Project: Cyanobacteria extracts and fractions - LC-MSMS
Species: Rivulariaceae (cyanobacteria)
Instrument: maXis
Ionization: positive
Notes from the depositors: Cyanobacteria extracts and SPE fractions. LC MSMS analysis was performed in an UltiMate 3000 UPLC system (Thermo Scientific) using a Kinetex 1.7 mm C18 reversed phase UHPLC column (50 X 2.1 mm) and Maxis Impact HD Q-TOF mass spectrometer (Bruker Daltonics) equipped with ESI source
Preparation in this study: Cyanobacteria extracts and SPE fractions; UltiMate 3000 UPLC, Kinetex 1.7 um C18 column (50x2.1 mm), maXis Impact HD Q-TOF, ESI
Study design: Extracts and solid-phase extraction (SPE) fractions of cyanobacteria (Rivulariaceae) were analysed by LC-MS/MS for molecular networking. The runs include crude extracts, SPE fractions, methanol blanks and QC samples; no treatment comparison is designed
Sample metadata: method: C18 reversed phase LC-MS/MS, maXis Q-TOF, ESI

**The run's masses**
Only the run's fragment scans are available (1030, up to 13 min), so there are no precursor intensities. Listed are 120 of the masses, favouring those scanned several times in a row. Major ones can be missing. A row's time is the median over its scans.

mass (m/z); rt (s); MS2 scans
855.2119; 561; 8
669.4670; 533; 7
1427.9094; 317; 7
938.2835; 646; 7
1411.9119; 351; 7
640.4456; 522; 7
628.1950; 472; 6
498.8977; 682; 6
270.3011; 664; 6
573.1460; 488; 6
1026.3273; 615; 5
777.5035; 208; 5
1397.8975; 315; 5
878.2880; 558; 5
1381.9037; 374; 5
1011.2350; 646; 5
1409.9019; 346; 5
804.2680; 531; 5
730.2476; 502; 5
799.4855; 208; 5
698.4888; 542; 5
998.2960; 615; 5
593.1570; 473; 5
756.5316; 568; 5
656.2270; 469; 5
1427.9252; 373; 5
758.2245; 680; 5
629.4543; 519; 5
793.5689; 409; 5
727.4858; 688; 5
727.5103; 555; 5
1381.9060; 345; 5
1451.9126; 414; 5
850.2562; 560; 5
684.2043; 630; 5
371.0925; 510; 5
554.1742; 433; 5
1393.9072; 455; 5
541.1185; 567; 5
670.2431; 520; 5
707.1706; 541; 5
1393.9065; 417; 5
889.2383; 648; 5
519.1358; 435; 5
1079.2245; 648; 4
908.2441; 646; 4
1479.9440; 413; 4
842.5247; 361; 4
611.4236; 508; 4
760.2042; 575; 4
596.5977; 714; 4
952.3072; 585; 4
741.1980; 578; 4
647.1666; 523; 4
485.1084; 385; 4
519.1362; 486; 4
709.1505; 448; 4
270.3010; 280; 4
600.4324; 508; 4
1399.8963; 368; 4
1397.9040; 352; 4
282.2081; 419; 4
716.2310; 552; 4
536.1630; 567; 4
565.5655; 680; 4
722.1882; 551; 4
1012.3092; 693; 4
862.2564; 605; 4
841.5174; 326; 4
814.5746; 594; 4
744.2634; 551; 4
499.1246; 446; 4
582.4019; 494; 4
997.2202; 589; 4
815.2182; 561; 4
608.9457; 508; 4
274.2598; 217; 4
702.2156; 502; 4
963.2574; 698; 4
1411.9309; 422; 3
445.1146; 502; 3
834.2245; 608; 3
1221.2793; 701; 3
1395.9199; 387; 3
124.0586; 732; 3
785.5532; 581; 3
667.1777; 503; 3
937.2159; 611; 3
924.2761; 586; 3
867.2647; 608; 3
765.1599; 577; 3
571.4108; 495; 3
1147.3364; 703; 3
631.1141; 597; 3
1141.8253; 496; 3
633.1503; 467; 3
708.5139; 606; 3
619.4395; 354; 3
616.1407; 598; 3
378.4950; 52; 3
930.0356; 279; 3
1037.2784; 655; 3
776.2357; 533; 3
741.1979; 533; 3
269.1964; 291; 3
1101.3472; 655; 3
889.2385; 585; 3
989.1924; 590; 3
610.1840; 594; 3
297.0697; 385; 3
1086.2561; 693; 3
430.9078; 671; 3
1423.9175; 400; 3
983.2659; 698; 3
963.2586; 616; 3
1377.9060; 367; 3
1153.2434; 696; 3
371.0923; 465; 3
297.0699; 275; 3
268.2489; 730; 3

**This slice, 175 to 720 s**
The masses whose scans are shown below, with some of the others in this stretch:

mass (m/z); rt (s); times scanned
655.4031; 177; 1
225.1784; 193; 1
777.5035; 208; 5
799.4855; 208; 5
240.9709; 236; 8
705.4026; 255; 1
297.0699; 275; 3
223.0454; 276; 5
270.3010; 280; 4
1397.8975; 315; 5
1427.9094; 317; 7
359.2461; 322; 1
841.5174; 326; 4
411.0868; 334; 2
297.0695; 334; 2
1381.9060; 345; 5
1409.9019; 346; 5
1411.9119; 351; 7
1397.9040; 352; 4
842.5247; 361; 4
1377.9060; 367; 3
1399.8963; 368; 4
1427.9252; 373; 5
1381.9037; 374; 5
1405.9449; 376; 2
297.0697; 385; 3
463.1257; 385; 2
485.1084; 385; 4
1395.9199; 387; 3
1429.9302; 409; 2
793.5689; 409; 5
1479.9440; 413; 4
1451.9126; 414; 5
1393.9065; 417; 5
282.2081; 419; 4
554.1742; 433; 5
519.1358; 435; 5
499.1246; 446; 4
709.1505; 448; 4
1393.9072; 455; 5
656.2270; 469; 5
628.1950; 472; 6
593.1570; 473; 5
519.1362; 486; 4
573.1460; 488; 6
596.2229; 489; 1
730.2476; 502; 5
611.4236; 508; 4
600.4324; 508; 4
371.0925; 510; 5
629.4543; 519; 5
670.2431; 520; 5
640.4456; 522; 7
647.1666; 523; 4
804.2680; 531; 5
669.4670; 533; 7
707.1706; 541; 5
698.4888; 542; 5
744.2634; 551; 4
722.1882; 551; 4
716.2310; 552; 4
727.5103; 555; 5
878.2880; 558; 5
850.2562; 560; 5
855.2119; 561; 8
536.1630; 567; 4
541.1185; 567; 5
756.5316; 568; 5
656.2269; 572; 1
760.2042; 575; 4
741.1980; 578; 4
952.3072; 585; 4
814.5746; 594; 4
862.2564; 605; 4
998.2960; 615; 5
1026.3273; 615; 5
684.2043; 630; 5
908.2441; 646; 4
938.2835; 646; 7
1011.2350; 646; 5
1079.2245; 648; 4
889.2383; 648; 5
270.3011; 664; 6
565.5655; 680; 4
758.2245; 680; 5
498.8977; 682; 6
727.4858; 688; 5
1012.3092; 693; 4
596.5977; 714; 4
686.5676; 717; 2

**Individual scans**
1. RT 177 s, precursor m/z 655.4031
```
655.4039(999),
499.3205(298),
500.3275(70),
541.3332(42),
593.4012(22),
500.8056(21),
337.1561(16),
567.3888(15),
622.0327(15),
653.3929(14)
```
Candidate ion formulas, none certain: C35H60O9P+, score 0.14. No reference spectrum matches.

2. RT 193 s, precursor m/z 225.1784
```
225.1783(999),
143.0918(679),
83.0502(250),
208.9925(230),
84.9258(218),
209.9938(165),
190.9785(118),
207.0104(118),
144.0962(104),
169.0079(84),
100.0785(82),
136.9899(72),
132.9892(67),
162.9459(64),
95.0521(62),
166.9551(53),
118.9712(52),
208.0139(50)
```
Formula: undetermined. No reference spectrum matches.

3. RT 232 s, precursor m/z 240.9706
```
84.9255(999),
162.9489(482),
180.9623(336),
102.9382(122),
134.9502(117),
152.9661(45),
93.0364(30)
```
Likely inorganic or metal-containing ion. Confidence 0.80.

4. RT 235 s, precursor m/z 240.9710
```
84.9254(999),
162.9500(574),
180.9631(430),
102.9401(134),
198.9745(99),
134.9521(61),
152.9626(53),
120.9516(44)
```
Likely inorganic or metal-containing ion. Confidence 0.80.

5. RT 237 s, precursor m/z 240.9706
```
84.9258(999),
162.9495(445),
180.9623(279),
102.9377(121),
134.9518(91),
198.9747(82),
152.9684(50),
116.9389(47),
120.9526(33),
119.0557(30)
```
Likely inorganic or metal-containing ion. Confidence 0.80.

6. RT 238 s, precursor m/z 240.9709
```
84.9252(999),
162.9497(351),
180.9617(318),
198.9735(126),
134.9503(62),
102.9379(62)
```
Likely inorganic or metal-containing ion. Confidence 0.80.

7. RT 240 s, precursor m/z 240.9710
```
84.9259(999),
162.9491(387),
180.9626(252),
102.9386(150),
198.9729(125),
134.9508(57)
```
Likely inorganic or metal-containing ion. Confidence 0.80.

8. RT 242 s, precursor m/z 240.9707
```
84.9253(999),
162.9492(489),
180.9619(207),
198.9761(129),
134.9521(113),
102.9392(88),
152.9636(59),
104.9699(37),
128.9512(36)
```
Likely inorganic or metal-containing ion. Confidence 0.80.

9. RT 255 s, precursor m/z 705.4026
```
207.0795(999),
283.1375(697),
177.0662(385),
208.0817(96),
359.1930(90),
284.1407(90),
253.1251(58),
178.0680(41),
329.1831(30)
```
Formula only (level 4): C44H50F2N4O2, [M+H]+.
Peaks: 177.0662 = C9H9N2O2+ | 207.0795 = C15H11O+ | 253.1251 = C12H15F2N4+

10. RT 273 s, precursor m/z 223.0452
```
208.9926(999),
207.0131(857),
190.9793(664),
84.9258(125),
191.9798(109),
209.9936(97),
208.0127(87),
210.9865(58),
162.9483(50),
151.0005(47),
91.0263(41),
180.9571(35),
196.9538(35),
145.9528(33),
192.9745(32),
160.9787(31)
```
Likely inorganic or metal-containing ion. A better scan would help confirm this. Confidence 0.74.

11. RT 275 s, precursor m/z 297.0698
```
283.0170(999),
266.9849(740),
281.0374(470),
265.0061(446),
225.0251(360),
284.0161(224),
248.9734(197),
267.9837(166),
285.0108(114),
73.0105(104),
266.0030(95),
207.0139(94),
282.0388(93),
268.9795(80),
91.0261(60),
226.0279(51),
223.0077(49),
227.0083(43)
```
Likely metal adduct ion. Confidence 0.70.

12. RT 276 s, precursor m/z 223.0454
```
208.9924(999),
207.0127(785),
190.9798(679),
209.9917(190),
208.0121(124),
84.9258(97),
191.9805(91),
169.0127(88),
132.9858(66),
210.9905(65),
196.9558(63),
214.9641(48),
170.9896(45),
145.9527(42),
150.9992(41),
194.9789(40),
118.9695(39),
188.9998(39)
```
Likely inorganic or metal-containing ion. A better scan would help confirm this. Confidence 0.76.

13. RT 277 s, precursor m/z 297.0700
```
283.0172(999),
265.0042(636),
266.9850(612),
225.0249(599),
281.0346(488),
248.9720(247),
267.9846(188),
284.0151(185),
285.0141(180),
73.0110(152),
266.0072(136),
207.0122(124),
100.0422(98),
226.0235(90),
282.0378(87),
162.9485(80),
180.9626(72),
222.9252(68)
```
Likely metal adduct ion. Confidence 0.70.

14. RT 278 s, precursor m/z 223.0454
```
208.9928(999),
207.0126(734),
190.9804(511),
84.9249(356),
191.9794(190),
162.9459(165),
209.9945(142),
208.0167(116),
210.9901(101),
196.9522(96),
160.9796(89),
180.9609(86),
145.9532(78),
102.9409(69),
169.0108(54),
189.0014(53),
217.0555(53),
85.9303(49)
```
Likely inorganic or metal-containing ion. A better scan would help confirm this. Confidence 0.77.

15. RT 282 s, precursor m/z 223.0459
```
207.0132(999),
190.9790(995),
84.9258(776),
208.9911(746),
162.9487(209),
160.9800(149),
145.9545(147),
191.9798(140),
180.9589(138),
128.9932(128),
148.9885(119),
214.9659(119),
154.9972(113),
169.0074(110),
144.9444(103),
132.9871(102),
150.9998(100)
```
Likely inorganic or metal-containing ion. A better scan would help confirm this. Confidence 0.74.

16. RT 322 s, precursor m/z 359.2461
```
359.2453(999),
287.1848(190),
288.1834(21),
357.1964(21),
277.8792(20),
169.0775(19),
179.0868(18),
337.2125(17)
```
Candidate ion formulas, none certain: C19H35O6+, score 0.27. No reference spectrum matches.

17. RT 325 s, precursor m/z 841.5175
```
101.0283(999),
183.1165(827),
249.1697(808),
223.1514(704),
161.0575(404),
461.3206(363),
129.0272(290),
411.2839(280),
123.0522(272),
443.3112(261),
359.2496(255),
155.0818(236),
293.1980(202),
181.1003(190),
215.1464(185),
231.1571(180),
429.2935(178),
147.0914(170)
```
Formula: undetermined. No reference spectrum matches.

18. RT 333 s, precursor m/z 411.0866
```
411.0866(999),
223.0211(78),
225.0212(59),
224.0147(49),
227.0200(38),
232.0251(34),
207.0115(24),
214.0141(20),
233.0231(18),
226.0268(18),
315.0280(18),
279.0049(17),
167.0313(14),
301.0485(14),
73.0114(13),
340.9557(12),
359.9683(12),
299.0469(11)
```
Candidate ion formulas, none certain: C21H19N2O3S2+, score 0.09. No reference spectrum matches.

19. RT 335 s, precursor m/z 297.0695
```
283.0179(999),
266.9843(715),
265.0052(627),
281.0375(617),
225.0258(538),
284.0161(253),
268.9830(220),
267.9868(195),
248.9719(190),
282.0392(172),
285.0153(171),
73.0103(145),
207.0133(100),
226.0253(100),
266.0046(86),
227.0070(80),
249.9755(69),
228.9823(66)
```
Likely metal adduct ion. Confidence 0.70.

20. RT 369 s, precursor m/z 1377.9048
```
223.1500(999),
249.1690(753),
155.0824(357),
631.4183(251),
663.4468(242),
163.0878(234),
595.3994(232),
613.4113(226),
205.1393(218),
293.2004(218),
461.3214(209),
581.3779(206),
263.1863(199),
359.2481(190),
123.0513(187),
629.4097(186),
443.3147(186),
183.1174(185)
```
Best ion formula, uncertain: C74H130NaO21+. Another ion of the same compound would help confirm this.

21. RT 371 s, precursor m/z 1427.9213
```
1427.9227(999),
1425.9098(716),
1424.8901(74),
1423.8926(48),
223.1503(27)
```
Ion formula C78H132NaO21+; adduct and structure open. Another ion of the same compound would help confirm this.

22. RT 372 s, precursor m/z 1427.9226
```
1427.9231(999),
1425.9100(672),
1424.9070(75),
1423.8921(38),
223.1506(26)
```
Ion formula C78H132NaO21+; adduct and structure open. Another ion of the same compound would help confirm this.

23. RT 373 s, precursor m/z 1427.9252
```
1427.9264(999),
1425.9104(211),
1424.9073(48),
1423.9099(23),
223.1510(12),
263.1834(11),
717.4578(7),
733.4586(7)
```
Ion formula C78H132NaO21+; adduct and structure open. Another ion of the same compound would help confirm this.

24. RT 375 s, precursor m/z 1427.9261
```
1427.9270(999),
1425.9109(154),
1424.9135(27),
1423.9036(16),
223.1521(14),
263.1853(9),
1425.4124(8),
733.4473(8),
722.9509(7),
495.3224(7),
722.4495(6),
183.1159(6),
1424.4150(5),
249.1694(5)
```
Ion formula C78H132NaO21+; adduct and structure open. Another ion of the same compound would help confirm this.

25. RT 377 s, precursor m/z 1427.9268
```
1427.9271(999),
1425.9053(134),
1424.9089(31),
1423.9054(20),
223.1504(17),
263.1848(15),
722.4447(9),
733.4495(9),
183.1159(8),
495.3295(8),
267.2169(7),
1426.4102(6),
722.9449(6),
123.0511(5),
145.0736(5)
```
Ion formula C78H132NaO21+; adduct and structure open. Another ion of the same compound would help confirm this.

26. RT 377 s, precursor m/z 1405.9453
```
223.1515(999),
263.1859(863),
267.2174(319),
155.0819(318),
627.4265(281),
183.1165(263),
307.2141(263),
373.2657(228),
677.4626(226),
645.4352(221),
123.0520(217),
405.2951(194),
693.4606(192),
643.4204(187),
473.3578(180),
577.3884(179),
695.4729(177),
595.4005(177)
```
Likely formula C78H132O21 ([M+H]+, ion C78H133O21+). Much of the strong signal is not assigned to this ion.

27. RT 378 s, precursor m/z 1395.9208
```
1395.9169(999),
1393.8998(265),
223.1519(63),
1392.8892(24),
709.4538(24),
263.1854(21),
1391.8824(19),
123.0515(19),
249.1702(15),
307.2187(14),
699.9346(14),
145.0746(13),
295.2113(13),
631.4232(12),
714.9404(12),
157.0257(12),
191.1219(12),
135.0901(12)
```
Ion formula C74H132NaO22+; adduct and structure open. Another ion of the same compound would help confirm this.

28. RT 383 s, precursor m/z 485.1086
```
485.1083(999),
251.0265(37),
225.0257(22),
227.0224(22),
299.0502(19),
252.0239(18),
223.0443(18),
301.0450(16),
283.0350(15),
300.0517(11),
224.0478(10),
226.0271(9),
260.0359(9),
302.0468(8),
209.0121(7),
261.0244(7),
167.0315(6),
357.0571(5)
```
Best ion formula, uncertain: C22H22NaO11+. A better scan would help confirm this. Confidence 0.75.
Peaks: 167.0315 = C6H8NaO4+ | 223.0443 = C7H11O8+ | 225.0257 = C6H9O9+ | 261.0244 = C9H9O9+ | 299.0502 = C14H12NaO6+ | 301.0450 = C17H10NaO4+ | 485.1083 = C22H22NaO11+ precursor

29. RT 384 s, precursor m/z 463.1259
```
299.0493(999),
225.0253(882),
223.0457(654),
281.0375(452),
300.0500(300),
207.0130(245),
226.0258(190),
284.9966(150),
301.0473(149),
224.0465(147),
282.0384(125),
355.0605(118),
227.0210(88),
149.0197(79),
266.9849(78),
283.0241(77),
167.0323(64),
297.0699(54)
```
Best ion formula, uncertain: C22H23O11+. Another ion of the same compound would help confirm this.

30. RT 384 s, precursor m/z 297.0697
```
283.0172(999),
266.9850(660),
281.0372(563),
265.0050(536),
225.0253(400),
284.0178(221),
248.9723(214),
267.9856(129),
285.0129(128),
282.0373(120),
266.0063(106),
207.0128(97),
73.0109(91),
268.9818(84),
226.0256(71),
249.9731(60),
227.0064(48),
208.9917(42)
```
Likely metal adduct ion. Confidence 0.70.

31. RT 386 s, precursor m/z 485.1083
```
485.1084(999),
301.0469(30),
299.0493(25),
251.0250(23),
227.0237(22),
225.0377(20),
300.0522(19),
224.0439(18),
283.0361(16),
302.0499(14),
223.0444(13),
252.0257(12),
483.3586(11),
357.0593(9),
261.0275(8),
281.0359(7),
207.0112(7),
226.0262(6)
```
Best ion formula, uncertain: C22H22NaO11+. A better scan would help confirm this. Confidence 0.74.
Peaks: 207.0112 = C4H8NaO8+ | 223.0444 = C7H11O8+ | 485.1084 = C22H22NaO11+ precursor

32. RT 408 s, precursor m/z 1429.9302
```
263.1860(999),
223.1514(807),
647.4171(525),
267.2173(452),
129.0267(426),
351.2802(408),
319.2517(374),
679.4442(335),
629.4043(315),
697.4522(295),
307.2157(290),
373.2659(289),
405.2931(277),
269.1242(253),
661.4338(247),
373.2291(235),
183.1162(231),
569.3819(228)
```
Best ion formula, uncertain: C78H134NaO21+. Another ion of the same compound would help confirm this. Much of the strong signal is not assigned to this ion.

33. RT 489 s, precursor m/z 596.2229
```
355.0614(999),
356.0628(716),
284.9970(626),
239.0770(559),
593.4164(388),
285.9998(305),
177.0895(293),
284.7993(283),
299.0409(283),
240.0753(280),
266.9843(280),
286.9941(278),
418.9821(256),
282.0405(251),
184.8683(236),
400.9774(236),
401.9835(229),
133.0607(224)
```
Formula: undetermined. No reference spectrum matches.

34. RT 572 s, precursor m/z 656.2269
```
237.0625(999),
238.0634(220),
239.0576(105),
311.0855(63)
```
Candidate ion formulas, none certain: C29H38NO16+, score 0.15. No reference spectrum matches.

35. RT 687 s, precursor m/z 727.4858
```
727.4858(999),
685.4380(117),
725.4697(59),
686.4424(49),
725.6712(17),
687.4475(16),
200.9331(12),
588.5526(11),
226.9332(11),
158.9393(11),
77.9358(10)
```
Candidate ion formulas, none certain: C38H74NaO7P2+, score 0.11. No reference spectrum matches.

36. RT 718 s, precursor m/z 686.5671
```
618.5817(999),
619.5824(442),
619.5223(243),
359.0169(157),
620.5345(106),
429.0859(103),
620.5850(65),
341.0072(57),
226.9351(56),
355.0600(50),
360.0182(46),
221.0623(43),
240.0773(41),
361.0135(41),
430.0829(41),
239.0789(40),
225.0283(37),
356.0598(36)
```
Likely inorganic or metal-containing ion. Confidence 0.80.

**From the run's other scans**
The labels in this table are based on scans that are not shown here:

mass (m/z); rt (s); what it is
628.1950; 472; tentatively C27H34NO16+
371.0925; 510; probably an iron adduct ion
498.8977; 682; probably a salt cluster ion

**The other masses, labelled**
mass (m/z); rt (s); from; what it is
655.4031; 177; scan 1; unknown
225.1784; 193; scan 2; unknown
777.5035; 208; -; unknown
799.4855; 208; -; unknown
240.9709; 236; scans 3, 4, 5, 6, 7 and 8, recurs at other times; probably an inorganic or metal-containing ion (perhaps background, or a peak's tail)
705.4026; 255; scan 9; probably C44H50F2N4O2 [M+H]+
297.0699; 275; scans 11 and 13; probably a metal adduct ion
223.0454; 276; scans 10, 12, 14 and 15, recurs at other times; probably an inorganic or metal-containing ion (perhaps background, or a peak's tail)
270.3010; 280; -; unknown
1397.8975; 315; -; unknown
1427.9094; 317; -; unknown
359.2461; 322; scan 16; unknown
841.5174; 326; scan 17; unknown
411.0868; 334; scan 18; unknown
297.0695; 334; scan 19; probably a metal adduct ion
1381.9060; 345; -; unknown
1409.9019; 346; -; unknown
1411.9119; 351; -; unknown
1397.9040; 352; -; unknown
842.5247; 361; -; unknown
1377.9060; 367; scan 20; tentatively C74H130NaO21+
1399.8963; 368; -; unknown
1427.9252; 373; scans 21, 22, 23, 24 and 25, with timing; probably [M+Na]+ of the molecule that gives 1405.9449 (C78H132O21)
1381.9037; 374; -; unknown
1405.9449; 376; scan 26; probably C78H132O21 [M+H]+ (the spectrum may be mixed)
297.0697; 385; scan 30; probably a metal adduct ion
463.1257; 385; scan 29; tentatively C22H23O11+
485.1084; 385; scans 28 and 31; tentatively C22H22NaO11+
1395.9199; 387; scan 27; probably C74H132NaO22+
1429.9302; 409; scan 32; tentatively C78H134NaO21+ (the spectrum may be mixed)
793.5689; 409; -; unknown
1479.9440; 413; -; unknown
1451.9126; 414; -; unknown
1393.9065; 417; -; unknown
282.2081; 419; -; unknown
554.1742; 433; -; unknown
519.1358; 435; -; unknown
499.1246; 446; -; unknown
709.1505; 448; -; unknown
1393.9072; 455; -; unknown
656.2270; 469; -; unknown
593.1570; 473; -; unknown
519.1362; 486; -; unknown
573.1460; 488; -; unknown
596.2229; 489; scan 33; unknown
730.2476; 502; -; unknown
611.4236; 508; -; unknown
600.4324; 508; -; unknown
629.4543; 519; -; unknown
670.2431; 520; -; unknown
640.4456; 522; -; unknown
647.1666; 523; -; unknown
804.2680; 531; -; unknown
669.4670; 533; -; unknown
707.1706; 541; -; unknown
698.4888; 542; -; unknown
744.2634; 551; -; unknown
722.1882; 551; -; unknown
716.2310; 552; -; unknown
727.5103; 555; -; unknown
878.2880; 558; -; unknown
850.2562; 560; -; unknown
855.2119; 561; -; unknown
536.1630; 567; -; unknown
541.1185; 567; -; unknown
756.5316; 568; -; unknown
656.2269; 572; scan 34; unknown
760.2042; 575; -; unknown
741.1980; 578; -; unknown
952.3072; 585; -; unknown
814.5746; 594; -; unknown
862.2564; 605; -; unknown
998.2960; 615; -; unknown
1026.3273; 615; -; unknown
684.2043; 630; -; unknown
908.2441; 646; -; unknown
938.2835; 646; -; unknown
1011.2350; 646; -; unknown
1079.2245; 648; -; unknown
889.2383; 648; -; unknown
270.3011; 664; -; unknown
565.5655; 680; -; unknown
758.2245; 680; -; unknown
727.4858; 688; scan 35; unknown
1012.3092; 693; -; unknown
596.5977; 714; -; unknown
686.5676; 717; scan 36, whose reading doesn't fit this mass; unknown

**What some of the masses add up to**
- At 376 s, 2 masses probably come from one molecule, C78H132O21: 1405.9449 [M+H]+ and 1427.9252 [M+Na]+.